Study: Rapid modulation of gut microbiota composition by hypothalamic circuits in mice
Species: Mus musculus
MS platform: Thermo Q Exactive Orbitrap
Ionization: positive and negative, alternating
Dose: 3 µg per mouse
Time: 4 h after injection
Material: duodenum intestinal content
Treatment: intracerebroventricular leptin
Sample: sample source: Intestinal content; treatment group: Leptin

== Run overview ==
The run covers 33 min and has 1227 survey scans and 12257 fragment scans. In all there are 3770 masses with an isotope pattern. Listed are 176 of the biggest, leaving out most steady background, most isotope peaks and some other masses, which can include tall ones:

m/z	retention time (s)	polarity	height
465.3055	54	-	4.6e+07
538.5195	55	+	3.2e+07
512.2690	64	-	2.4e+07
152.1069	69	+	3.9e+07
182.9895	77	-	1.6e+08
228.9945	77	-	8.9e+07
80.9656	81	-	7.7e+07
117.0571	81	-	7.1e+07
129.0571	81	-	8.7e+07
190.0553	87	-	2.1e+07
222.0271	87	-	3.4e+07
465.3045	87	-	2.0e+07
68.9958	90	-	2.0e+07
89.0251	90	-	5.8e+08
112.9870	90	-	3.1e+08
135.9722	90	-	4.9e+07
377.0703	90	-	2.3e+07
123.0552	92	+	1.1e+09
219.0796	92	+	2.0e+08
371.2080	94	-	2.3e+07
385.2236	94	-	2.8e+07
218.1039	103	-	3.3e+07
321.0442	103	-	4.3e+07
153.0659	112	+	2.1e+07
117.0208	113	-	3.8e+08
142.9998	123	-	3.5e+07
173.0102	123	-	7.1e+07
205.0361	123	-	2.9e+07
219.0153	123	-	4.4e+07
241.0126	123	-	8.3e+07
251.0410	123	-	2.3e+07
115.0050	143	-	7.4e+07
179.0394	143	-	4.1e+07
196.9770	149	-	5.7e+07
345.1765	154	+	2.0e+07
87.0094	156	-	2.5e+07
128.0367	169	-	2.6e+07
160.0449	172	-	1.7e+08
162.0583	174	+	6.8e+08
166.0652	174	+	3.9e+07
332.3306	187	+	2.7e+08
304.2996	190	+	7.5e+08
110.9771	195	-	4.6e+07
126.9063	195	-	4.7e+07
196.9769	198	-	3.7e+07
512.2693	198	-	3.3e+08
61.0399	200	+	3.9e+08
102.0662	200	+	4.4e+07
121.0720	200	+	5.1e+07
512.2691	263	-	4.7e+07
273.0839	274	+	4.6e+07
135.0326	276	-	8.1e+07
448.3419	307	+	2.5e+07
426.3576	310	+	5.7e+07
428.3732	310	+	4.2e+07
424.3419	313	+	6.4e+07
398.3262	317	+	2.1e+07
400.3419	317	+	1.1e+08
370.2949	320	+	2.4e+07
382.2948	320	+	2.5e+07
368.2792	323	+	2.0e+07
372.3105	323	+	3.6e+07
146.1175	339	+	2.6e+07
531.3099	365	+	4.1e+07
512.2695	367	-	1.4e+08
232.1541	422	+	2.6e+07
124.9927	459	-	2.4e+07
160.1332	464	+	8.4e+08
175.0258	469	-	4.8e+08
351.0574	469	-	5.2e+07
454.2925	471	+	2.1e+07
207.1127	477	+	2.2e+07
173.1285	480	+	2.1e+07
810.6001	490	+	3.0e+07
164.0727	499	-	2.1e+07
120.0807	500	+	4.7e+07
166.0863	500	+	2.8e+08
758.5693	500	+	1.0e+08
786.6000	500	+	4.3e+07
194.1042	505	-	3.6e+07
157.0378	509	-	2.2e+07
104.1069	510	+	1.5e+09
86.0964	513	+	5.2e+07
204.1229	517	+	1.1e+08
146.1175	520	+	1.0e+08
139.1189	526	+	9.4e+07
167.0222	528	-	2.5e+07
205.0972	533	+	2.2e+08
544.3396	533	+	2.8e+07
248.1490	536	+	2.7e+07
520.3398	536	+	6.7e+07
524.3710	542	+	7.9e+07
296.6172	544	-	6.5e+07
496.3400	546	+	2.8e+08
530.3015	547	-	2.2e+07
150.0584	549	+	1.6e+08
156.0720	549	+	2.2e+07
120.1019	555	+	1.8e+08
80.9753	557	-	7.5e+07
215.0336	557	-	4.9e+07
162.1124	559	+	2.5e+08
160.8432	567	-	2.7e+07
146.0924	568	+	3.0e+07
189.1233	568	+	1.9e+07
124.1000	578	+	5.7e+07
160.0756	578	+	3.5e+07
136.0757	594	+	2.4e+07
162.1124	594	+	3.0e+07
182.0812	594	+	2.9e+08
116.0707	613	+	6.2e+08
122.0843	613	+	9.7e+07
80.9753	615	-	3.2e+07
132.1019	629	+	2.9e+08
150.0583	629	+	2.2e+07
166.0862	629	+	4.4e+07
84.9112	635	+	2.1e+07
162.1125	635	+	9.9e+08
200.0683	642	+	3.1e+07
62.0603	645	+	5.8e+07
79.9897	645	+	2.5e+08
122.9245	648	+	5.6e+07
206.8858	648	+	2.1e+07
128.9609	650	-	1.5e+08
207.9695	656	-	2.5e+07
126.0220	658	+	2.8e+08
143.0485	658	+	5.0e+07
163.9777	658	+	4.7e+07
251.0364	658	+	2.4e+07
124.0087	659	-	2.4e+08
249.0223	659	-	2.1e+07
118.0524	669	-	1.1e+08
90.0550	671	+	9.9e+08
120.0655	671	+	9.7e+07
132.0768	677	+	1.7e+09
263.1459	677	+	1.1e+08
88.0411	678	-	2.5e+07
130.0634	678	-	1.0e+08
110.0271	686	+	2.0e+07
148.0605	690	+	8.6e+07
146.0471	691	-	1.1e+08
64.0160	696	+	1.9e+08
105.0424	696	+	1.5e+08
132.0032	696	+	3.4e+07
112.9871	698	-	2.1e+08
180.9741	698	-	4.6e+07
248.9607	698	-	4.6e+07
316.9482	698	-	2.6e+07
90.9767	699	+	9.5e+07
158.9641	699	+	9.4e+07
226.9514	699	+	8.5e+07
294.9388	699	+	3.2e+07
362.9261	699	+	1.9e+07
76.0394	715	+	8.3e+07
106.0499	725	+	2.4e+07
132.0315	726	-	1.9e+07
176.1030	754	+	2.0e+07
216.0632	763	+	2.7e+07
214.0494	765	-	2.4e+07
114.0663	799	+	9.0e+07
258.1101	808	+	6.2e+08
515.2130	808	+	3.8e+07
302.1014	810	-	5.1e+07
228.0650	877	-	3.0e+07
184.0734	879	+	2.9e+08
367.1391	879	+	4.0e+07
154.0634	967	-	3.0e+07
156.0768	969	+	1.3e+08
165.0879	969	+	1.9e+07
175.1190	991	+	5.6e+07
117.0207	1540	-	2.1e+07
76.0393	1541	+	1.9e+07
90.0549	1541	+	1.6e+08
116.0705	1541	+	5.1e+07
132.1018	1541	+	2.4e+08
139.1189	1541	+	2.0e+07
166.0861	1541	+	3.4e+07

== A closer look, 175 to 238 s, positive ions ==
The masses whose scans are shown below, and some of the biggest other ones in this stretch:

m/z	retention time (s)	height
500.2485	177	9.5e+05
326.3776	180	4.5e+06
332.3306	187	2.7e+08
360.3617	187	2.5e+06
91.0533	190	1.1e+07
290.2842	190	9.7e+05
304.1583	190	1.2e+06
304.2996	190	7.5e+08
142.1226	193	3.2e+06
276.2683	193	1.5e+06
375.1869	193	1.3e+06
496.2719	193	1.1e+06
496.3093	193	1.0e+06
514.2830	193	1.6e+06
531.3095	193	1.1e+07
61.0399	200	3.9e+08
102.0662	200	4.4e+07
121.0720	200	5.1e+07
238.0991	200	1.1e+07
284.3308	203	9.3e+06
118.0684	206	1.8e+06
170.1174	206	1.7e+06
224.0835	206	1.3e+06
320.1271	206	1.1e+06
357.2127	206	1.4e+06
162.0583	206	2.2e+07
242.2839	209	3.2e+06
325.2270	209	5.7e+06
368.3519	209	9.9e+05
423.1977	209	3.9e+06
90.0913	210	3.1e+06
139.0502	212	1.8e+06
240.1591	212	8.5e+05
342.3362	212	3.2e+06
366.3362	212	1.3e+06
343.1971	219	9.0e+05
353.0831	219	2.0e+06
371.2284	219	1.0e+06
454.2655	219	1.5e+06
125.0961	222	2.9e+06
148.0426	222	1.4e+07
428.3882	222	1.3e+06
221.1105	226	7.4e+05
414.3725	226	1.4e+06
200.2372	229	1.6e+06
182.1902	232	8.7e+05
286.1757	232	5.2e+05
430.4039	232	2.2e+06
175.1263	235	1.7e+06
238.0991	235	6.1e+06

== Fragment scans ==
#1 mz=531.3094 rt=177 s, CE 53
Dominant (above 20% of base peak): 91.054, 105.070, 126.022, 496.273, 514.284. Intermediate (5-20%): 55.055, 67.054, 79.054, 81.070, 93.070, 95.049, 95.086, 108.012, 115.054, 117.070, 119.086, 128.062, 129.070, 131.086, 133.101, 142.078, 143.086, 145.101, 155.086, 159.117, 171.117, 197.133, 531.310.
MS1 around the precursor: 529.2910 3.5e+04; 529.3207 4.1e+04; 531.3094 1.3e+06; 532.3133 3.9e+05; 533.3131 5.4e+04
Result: Best ion formula, uncertain: C26H47N2O7S+. This ion alone may not settle the call.
Peaks:
55.055 C4H7+
67.054 C5H7+
79.054 C6H7+
81.070 C6H9+
91.054 C7H7+
93.070 C7H9+
95.049 C6H7O+
95.086 C7H11+
105.070 C8H9+
108.012 C2H6NO2S+
115.054 C9H7+
117.070 C9H9+
119.086 C9H11+
126.022 C2H8NO3S+
129.070 C10H9+
131.086 C10H11+
133.101 C10H13+
143.086 C11H11+
145.101 C11H13+
155.086 C12H11+
159.117 C12H15+
171.117 C13H15+
197.133 C15H17+
496.273 C26H42NO6S+ (loss of H2O + NH3)
514.284 C26H44NO7S+ (loss of NH3)
531.310 C26H47N2O7S+ (precursor)

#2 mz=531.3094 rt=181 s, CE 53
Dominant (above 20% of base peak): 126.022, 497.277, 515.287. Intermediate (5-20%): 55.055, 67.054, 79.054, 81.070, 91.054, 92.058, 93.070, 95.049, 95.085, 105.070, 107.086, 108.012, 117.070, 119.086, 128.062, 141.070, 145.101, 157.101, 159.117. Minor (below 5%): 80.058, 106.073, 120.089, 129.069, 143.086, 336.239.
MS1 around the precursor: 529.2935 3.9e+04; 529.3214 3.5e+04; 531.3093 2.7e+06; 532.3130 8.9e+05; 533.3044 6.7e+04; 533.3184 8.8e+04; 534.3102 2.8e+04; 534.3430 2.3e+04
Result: Best ion formula, uncertain: C26H47N2O7S+. This ion alone may not settle the call.

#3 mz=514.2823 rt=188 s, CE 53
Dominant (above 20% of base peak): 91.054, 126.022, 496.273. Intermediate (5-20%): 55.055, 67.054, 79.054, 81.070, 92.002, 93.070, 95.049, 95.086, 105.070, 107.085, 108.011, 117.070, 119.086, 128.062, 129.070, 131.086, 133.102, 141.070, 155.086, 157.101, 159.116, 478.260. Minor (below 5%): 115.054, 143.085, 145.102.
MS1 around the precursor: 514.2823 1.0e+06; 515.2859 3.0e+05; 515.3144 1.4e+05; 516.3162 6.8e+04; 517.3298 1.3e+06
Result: Elutes with scan 1, and together they fit one molecule, C26H43NO7S, as [M+NH4]+ there and [M+H]+ here. [M+H]+ of C26H43NO7S; a weak lead is CC(CCC(=O)NCCS(=O)(=O)O)C1CCC2C3C(O)CC4CC(O)CCC4(C)C3CC(=O)C12C or something close to it.
Peaks:
55.055 C4H7+
67.054 C5H7+
79.054 C6H7+
81.070 C6H9+
91.054 C7H7+
93.070 C7H9+
95.049 C6H7O+
95.086 C7H11+
105.070 C8H9+
107.085 C8H11+
108.011 C2H6NO2S+
115.054 C9H7+
117.070 C9H9+
119.086 C9H11+
126.022 C2H8NO3S+
129.070 C10H9+
131.086 C10H11+
133.102 C10H13+
141.070 C11H9+
143.085 C11H11+
145.102 C11H13+
155.086 C12H11+
157.101 C12H13+
159.116 C12H15+
496.273 C26H42NO6S+ (loss of H2O)

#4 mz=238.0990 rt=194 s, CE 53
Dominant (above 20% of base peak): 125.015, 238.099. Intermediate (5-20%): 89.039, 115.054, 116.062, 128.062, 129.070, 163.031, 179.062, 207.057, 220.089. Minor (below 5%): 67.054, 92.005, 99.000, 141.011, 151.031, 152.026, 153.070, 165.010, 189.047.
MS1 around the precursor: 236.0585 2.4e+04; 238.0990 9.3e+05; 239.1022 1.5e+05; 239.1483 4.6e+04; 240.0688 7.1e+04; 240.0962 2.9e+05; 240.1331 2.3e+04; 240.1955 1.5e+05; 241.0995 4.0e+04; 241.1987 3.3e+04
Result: Level 2: Ketamine | C13H16ClNO | [M+H]+ | CNC1(c2ccccc2Cl)CCCCC1=O Stereochemistry is not determined.
Peaks:
67.054 C5H7+
115.054 C9H7+
125.015 C7H6Cl+ chlorobenzyl
129.070 C10H9+
141.011 C7H6ClO+ (loss of C6H11N)
151.031 C9H8Cl+ (loss of C4H9NO)
152.026 C8H7ClN+ (loss of C5H10O)
163.031 C10H8Cl+ (loss of C3H9NO)
165.010 C9H6ClO+ (loss of C4H11N)
179.062 C11H12Cl+ (loss of C2H5NO)
189.047 C12H10Cl+
207.057 C12H12ClO+ (loss of CH5N)
220.089 C13H15ClN+ (loss of H2O)
238.099 C13H17ClNO+ (precursor)

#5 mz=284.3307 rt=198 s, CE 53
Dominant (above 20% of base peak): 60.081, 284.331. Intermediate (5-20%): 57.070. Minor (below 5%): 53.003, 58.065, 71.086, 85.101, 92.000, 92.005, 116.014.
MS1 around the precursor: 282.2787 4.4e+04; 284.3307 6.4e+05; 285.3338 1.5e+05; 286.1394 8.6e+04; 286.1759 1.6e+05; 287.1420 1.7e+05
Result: Ion C19H42N+, likely [M]+ of C19H42N; structure open.
Ranked candidates for C19H42N [M]+:
cetrimonium, CCCCCCCCCCCCCCCC[N+](C)(C)C, p=0.18
none of these, p=0.82
Peaks:
57.070 C4H9+
58.065 C3H8N+
60.081 C3H10N+
71.086 C5H11+
284.331 C19H42N+ (precursor)

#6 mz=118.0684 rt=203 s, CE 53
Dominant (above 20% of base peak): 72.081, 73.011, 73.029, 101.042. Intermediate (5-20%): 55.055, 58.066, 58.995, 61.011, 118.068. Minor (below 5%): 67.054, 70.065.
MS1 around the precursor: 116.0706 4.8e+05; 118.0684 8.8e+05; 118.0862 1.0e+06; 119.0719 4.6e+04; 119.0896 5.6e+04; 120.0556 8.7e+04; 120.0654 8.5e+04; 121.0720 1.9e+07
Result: Ion C5H12NS+, likely [M+H]+ of C5H11NS; structure open.
Peaks:
55.055 C4H7+ (loss of CH5NS)
58.066 C3H8N+ (loss of C2H4S)
58.995 C2H3S+ (loss of C3H9N)
61.011 C2H5S+ (loss of C3H7N)
70.065 C4H8N+ (loss of CH4S)
72.081 C4H10N+ (loss of CH2S)
73.011 C3H5S+ (loss of C2H7N)
101.042 C5H9S+ (loss of NH3)
118.068 C5H12NS+ (precursor)

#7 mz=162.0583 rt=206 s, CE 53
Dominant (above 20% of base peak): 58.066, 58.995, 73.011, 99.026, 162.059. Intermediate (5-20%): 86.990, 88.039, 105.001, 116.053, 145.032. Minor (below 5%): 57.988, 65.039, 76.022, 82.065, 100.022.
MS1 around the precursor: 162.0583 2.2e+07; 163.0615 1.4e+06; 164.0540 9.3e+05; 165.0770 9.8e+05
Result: Ion C6H12NO2S+, likely [M+H]+ of C6H11NO2S; structure open. Likely class: Carboxylic acids and derivatives.
Ranked candidates for C6H11NO2S [M+H]+:
CC1(C)NC(C(=O)O)CS1, p=0.29
2-ethyl-1,3-thiazolidine-4-carboxylic acid, CCC1NC(C(=O)O)CS1, p=0.24
6-methylthiomorpholine-3-carboxylic acid, CC1CNC(C(=O)O)CS1, p=0.04
none of these, p=0.43
Peaks:
58.066 C3H8N+
58.995 C2H3S+
73.011 C3H5S+ (loss of C3H7NO2)
76.022 C2H6NS+ (loss of C4H6O2)
86.990 C3H3OS+ (loss of C3H9NO)
88.039 C3H6NO2+ (loss of C3H6S)
99.026 C5H7S+ (loss of CH5NO2)
105.001 C3H5O2S+ (loss of C3H7N)
116.053 C5H10NS+ (loss of CH2O2)
145.032 C6H9O2S+ (loss of NH3)
162.059 C6H12NO2S+ (precursor)

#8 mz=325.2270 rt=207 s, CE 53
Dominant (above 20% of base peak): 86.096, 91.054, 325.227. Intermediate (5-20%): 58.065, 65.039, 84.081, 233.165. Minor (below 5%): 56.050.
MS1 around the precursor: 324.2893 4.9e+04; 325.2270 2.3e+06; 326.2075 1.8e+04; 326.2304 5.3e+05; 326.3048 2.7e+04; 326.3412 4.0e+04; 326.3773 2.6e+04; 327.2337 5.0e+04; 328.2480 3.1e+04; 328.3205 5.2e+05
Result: [M]+ of Denatonium (C21H29N2O); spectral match. CC[N+](CC)(CC(=O)Nc1c(C)cccc1C)Cc1ccccc1 Isomers are not excluded.
Peaks:
56.050 C3H6N+
58.065 C3H8N+
65.039 C5H5+
84.081 C5H10N+
86.096 C5H12N+
91.054 C7H7+ benzyl/tropylium
233.165 C14H21N2O+ (loss of C7H8)
325.227 C21H29N2O+ (precursor)

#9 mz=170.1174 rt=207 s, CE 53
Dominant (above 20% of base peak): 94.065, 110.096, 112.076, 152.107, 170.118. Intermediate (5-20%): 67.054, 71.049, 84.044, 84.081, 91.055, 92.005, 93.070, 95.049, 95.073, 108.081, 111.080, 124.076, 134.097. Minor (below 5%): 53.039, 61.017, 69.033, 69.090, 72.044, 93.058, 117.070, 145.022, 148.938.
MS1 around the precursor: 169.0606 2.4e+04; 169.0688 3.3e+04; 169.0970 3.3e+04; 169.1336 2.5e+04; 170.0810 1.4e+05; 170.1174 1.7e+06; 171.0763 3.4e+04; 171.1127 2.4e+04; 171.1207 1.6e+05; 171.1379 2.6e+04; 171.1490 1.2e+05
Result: Ion C9H16NO2+, likely [M+H]+ of C9H15NO2; structure open.
Peaks:
67.054 C5H7+
71.049 C4H7O+ (loss of C5H9NO)
84.044 C4H6NO+ (loss of C5H10O)
84.081 C5H10N+ (loss of C4H6O2)
91.055 C7H7+
93.070 C7H9+ (loss of C2H7NO2)
94.065 C6H8N+ (loss of C3H8O2)
95.049 C6H7O+ (loss of C3H9NO)
108.081 C7H10N+ (loss of C2H6O2)
110.096 C7H12N+ (loss of C2H4O2)
111.080 C7H11O+ (loss of C2H5NO)
112.076 C6H10NO+ (loss of C3H6O)
124.076 C7H10NO+ (loss of C2H6O)
134.097 C9H12N+ (loss of 2 H2O)
152.107 C9H14NO+ (loss of H2O)
170.118 C9H16NO2+ (precursor)

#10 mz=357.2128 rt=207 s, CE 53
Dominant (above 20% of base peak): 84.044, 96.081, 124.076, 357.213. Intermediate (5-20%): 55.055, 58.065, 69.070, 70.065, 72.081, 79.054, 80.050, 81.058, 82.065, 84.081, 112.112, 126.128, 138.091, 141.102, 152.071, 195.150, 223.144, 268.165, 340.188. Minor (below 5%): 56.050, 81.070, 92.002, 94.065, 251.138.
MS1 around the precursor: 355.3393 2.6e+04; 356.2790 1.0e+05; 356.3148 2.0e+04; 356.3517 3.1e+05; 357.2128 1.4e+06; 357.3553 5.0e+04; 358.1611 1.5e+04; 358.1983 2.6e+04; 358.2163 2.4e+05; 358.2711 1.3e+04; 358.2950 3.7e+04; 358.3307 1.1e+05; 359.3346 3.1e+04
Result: C16H29N4O5+ fits the precursor's mass; [M+H]+ of C16H28N4O5. Structure not assigned.
Peaks:
55.055 C4H7+
56.050 C3H6N+
58.065 C3H8N+
69.070 C5H9+
70.065 C4H8N+
72.081 C4H10N+
79.054 C6H7+
80.050 C5H6N+
81.070 C6H9+
82.065 C5H8N+
84.044 C4H6NO+
84.081 C5H10N+
94.065 C6H8N+
96.081 C6H10N+
112.112 C7H14N+
124.076 C7H10NO+
126.128 C8H16N+
138.091 C8H12NO+
141.102 C7H13N2O+
152.071 C8H10NO2+
195.150 C11H19N2O+
223.144 C12H19N2O2+
251.138 C13H19N2O3+
340.188 C16H26N3O5+ (loss of NH3)
357.213 C16H29N4O5+ (precursor)

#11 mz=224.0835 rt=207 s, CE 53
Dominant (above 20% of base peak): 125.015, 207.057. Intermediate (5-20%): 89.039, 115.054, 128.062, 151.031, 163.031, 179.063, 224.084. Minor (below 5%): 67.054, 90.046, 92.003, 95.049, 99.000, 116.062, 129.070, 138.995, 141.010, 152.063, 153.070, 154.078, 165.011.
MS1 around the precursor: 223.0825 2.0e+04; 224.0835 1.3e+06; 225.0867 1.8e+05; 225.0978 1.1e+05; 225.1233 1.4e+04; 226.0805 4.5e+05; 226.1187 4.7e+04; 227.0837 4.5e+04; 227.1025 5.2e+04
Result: [M+H]+ of C12H14ClNO. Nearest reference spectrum Norketamine, NC1(c2ccccc2Cl)CCCCC1=O; the fit is partial, so an isomer is as likely.
Peaks:
67.054 C5H7+
95.049 C6H7O+
115.054 C9H7+
125.015 C7H6Cl+ (loss of C5H9NO)
129.070 C10H9+ (loss of C2H6ClNO)
138.995 C7H4ClO+ (loss of C5H11N)
141.010 C7H6ClO+ (loss of C5H9N)
151.031 C9H8Cl+ (loss of C3H7NO)
163.031 C10H8Cl+ (loss of C2H7NO)
165.011 C9H6ClO+ (loss of C3H9N)
179.063 C11H12Cl+ (loss of CH3NO)
207.057 C12H12ClO+ (loss of NH3)
224.084 C12H15ClNO+ (precursor)

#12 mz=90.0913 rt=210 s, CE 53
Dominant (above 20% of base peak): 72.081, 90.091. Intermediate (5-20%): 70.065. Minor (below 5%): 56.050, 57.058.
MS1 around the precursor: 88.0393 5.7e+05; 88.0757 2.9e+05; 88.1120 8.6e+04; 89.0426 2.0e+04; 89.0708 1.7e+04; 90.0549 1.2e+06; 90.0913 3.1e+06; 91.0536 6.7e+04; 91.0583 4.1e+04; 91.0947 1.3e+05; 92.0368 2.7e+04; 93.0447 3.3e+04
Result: The ion is C4H12NO+. May be an in-source fragment.
Peaks:
72.081 C4H10N+ (loss of H2O)
90.091 C4H12NO+ (precursor)

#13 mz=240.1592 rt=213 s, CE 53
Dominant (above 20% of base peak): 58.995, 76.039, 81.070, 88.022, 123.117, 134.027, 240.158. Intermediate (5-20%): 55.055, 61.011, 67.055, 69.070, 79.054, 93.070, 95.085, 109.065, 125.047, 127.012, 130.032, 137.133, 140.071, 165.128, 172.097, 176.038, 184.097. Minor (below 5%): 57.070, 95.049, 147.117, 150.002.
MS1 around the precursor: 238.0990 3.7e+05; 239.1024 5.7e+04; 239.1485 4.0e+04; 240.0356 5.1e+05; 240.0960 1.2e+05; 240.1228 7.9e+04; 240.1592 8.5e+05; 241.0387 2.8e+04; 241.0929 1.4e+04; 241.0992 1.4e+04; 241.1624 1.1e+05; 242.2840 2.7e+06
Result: Best ion formula, uncertain: C13H22NO3+. This spectrum alone may not be enough to confirm it. Some main peaks are unassigned, so the spectrum may be mixed.

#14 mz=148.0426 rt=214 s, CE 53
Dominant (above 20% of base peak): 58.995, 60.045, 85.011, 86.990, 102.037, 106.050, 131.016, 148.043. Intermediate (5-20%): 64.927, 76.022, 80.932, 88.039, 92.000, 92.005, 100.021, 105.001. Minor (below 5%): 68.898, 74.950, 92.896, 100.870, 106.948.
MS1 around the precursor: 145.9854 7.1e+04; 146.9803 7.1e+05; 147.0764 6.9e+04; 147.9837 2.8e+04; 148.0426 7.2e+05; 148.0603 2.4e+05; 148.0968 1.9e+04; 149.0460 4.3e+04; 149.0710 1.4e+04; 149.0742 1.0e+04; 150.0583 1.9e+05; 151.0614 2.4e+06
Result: The ion is C5H10NO2S+.
Peaks:
58.995 C2H3S+ (loss of C3H7NO2)
60.045 C2H6NO+ (loss of C3H4OS)
76.022 C2H6NS+ (loss of C3H4O2)
85.011 C4H5S+ (loss of CH5NO2)
86.990 C3H3OS+ (loss of C2H7NO)
88.039 C3H6NO2+ (loss of C2H4S)
100.021 C4H6NS+ (loss of CH4O2)
102.037 C4H8NS+ (loss of CH2O2)
105.001 C3H5O2S+ (loss of C2H5N)
131.016 C5H7O2S+ (loss of NH3)
148.043 C5H10NO2S+ (precursor)

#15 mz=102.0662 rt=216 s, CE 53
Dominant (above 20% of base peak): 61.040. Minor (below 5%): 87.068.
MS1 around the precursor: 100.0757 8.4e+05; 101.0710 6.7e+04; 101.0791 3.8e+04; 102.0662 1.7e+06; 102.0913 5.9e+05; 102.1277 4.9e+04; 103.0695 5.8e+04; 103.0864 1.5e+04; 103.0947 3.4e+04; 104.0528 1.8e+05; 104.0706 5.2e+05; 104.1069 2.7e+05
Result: The ion is C3H8N3O+.

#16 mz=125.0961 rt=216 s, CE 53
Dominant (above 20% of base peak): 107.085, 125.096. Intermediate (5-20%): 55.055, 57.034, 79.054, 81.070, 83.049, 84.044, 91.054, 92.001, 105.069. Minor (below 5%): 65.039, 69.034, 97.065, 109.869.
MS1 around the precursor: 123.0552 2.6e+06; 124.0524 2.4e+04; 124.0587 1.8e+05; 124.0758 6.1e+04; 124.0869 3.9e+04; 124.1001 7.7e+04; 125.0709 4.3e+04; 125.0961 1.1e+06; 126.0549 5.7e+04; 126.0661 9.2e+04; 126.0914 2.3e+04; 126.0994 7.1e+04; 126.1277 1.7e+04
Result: Ion C8H13O+, likely [M+H]+ of C8H12O; structure open.
Ranked candidates for C8H12O [M+H]+:
6-Methyl-3,5-heptadien-2-one, CC(=O)C=CC=C(C)C, p=0.06
3,6-dimethylcyclohex-2-en-1-one, CC1=CC(=O)C(C)CC1, p=0.05
2,4-Octadienal, CCCC=CC=CC=O, p=0.05
2-methylhepta-2,5-dien-4-one, CC=CC(=O)C=C(C)C, p=0.04
4-methylhepta-3,5-dien-2-one, CC=CC(C)=CC(C)=O, p=0.04
none of these, p=0.76
Peaks:
55.055 C4H7+ (loss of C4H6O)
57.034 C3H5O+ (loss of C5H8)
65.039 C5H5+ (loss of C3H8O)
69.034 C4H5O+ (loss of C4H8)
79.054 C6H7+ (loss of C2H6O)
81.070 C6H9+ (loss of C2H4O)
83.049 C5H7O+ (loss of C3H6)
91.054 C7H7+
97.065 C6H9O+ (loss of C2H4)
107.085 C8H11+ (loss of H2O)
125.096 C8H13O+ (precursor)

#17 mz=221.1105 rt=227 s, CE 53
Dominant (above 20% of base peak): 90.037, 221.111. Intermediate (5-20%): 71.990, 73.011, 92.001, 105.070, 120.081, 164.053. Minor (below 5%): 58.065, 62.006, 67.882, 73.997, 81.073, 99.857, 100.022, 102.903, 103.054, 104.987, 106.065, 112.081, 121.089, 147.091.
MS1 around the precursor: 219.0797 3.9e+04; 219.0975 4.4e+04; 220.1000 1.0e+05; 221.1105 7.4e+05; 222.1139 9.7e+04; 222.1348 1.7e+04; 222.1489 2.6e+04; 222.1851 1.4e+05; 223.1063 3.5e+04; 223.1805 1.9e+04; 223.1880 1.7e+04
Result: [M+H]+ of C12H16N2S: Xylazine, Cc1cccc(C)c1NC1=NCCCS1. Likely class: Benzene and substituted derivatives.
Ranked candidates for C12H16N2S [M+H]+:
Xylazine, Cc1cccc(C)c1NC1=NCCCS1, p=0.97
none of these, p=0.03
Peaks:
58.065 C3H8N+
62.006 CH4NS+
71.990 C2H2NS+
73.011 C3H5S+
90.037 C3H8NS+
100.022 C4H6NS+ (piece *C1=NCCCS1)
103.054 C8H7+
105.070 C8H9+ (piece *c1c(C)cccc1C)
106.065 C7H8N+
120.081 C8H10N+ (piece *Nc1c(C)cccc1C)
121.089 C8H11N+•
147.091 C9H11N2+ (loss of C3H6S)
164.053 C9H10NS+ (loss of C3H7N)
221.111 C12H17N2S+ (precursor)

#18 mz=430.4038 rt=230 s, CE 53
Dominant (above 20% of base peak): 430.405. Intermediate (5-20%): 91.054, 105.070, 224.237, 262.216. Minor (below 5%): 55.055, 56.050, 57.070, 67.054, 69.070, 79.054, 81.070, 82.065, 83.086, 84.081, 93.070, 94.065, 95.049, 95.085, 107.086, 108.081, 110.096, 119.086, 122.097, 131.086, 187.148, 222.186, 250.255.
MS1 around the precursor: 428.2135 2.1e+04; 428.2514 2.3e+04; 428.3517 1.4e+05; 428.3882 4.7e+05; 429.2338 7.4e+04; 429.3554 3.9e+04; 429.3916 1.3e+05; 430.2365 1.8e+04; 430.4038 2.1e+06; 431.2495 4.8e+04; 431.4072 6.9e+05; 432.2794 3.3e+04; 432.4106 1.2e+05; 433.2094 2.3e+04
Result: Formula only (level 4): C29H51NO, [M+H]+.
Peaks:
55.055 C4H7+
56.050 C3H6N+
57.070 C4H9+
67.054 C5H7+
69.070 C5H9+
79.054 C6H7+
81.070 C6H9+
82.065 C5H8N+
83.086 C6H11+
84.081 C5H10N+
91.054 C7H7+
93.070 C7H9+
94.065 C6H8N+
95.049 C6H7O+
95.085 C7H11+
105.070 C8H9+
107.086 C8H11+
108.081 C7H10N+
110.096 C7H12N+
119.086 C9H11+
122.097 C8H12N+
131.086 C10H11+
187.148 C14H19+
222.186 C14H24NO+
224.237 C15H30N+
262.216 C17H28NO+
430.405 C29H52NO+ (precursor)

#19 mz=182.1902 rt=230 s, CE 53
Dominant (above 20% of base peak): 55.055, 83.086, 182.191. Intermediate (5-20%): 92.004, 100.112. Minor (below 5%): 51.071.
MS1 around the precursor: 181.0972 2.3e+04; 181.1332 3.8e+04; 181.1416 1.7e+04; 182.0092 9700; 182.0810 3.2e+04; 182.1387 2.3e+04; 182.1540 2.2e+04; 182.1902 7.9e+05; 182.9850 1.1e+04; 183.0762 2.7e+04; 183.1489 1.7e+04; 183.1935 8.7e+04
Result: The ion is C12H24N+.
Peaks:
55.055 C4H7+
83.086 C6H11+ (loss of C6H13N)
100.112 C6H14N+ (loss of C6H10)
182.191 C12H24N+ (precursor)

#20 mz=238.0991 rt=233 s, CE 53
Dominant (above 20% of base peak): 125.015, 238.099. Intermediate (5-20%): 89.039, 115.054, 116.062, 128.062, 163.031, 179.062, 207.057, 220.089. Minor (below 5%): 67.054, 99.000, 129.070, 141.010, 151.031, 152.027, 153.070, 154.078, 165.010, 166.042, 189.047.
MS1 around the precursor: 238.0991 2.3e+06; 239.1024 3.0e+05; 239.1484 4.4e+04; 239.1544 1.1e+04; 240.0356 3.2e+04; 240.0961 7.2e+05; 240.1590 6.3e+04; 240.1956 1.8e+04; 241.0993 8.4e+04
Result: Neutral formula C13H16ClNO ([M+H]+); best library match Ketamine, SMILES c1ccc(C2(NC)CCCCC2=O)c(Cl)c1.
Peaks:
67.054 C5H7+
115.054 C9H7+
125.015 C7H6Cl+ chlorobenzyl
129.070 C10H9+
141.010 C7H6ClO+ (loss of C6H11N)
151.031 C9H8Cl+ (loss of C4H9NO)
152.027 C8H7ClN+ (loss of C5H10O)
163.031 C10H8Cl+ (loss of C3H9NO)
165.010 C9H6ClO+ (loss of C4H11N)
179.062 C11H12Cl+ (loss of C2H5NO)
189.047 C12H10Cl+
207.057 C12H12ClO+ (loss of CH5N)
220.089 C13H15ClN+ (loss of H2O)
238.099 C13H17ClNO+ (precursor)

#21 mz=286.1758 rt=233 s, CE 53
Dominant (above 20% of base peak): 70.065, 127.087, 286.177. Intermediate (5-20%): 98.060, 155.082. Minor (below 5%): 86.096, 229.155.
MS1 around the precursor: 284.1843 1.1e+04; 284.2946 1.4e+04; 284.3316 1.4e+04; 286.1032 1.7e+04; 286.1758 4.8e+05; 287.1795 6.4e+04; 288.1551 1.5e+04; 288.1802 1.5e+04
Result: Ion C13H24N3O4+, likely [M+H]+ of C13H23N3O4; structure open.
Ranked candidates for C13H23N3O4 [M+H]+:
Gly-Pro-Ile, CCC(C)C(NC(=O)C1CCCN1C(=O)CN)C(=O)O, p=0.08
Gly-Pro-Leu, CC(C)CC(NC(=O)C1CCCN1C(=O)CN)C(=O)O, p=0.08
none of these, p=0.84
Peaks:
70.065 C4H8N+
86.096 C5H12N+
98.060 C5H8NO+
127.087 C6H11N2O+
155.082 C7H11N2O2+
229.155 C11H21N2O3+ (loss of C2H3NO)
286.177 C13H24N3O4+ (precursor)

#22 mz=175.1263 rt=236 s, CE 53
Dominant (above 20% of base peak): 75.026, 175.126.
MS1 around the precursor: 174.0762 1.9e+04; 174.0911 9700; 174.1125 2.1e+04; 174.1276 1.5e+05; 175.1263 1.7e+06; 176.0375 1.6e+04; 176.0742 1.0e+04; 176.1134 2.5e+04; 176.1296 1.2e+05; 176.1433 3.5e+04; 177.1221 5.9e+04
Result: Ion C8H19N2S+, likely [M+H]+ of C8H18N2S; structure open.
Peaks:
75.026 C3H7S+
175.126 C8H19N2S+ (precursor)

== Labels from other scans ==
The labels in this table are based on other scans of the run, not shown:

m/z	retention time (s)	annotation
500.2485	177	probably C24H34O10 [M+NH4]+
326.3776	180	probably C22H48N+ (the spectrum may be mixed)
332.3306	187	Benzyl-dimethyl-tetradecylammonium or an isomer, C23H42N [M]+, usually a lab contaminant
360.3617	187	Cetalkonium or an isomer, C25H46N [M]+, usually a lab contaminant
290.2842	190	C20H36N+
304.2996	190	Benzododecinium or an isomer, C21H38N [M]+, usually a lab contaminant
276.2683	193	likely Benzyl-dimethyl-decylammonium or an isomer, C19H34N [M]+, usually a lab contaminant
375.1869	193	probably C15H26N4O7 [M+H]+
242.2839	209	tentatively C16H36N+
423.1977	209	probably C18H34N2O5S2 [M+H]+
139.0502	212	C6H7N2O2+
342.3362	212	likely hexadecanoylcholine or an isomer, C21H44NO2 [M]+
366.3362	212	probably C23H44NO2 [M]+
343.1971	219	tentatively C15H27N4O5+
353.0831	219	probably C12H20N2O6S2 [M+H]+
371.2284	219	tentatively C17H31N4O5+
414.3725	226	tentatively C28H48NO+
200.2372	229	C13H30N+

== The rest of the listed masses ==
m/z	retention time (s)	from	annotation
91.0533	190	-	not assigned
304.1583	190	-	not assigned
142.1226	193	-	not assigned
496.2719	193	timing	probably [M+H-H2O]+ of the molecule that gives 514.2830 (C26H43NO7S)
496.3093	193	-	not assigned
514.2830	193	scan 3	tentatively CC(CCC(=O)NCCS(=O)(=O)O)C1CCC2C3C(O)CC4CC(O)CCC4(C)C3CC(=O)C12C or an isomer, C26H43NO7S [M+H]+
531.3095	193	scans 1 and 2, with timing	probably [M+NH4]+ of the molecule that gives 514.2830 (C26H43NO7S)
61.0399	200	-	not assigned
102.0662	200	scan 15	C3H8N3O+
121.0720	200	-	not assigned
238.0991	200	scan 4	putatively Ketamine, C13H16ClNO [M+H]+
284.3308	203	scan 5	probably C19H42N [M]+
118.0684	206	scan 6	probably C5H11NS [M+H]+
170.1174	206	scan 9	probably C9H15NO2 [M+H]+
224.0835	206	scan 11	tentatively Norketamine or an isomer, C12H14ClNO [M+H]+
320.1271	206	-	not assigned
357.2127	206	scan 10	probably C16H28N4O5 [M+H]+
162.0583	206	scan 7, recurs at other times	probably C6H11NO2S [M+H]+ (perhaps background, or a peak's tail)
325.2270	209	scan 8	putatively Denatonium, C21H29N2O [M]+, usually a lab contaminant
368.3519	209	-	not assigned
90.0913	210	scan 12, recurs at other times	C4H12NO+ (perhaps background, or a peak's tail)
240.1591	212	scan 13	tentatively C13H22NO3+ (the spectrum may be mixed)
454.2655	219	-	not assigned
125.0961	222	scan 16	probably C8H12O [M+H]+
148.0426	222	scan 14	C5H10NO2S+
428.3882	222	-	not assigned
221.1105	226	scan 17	Xylazine, C12H16N2S [M+H]+
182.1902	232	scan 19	C12H24N+
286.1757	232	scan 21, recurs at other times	probably C13H23N3O4 [M+H]+ (perhaps background, or a peak's tail)
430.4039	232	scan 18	probably C29H51NO [M+H]+
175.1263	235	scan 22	probably C8H18N2S [M+H]+
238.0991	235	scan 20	putatively Ketamine, C13H16ClNO [M+H]+

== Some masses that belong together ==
- At 193 s, 3 masses probably come from one molecule, tentatively CC(CCC(=O)NCCS(=O)(=O)O)C1CCC2C3C(O)CC4CC(O)CCC4(C)C3CC(=O)C12C or an isomer (C26H43NO7S): 514.2830 [M+H]+, 531.3095 [M+NH4]+ and 496.2719 [M+H-H2O]+.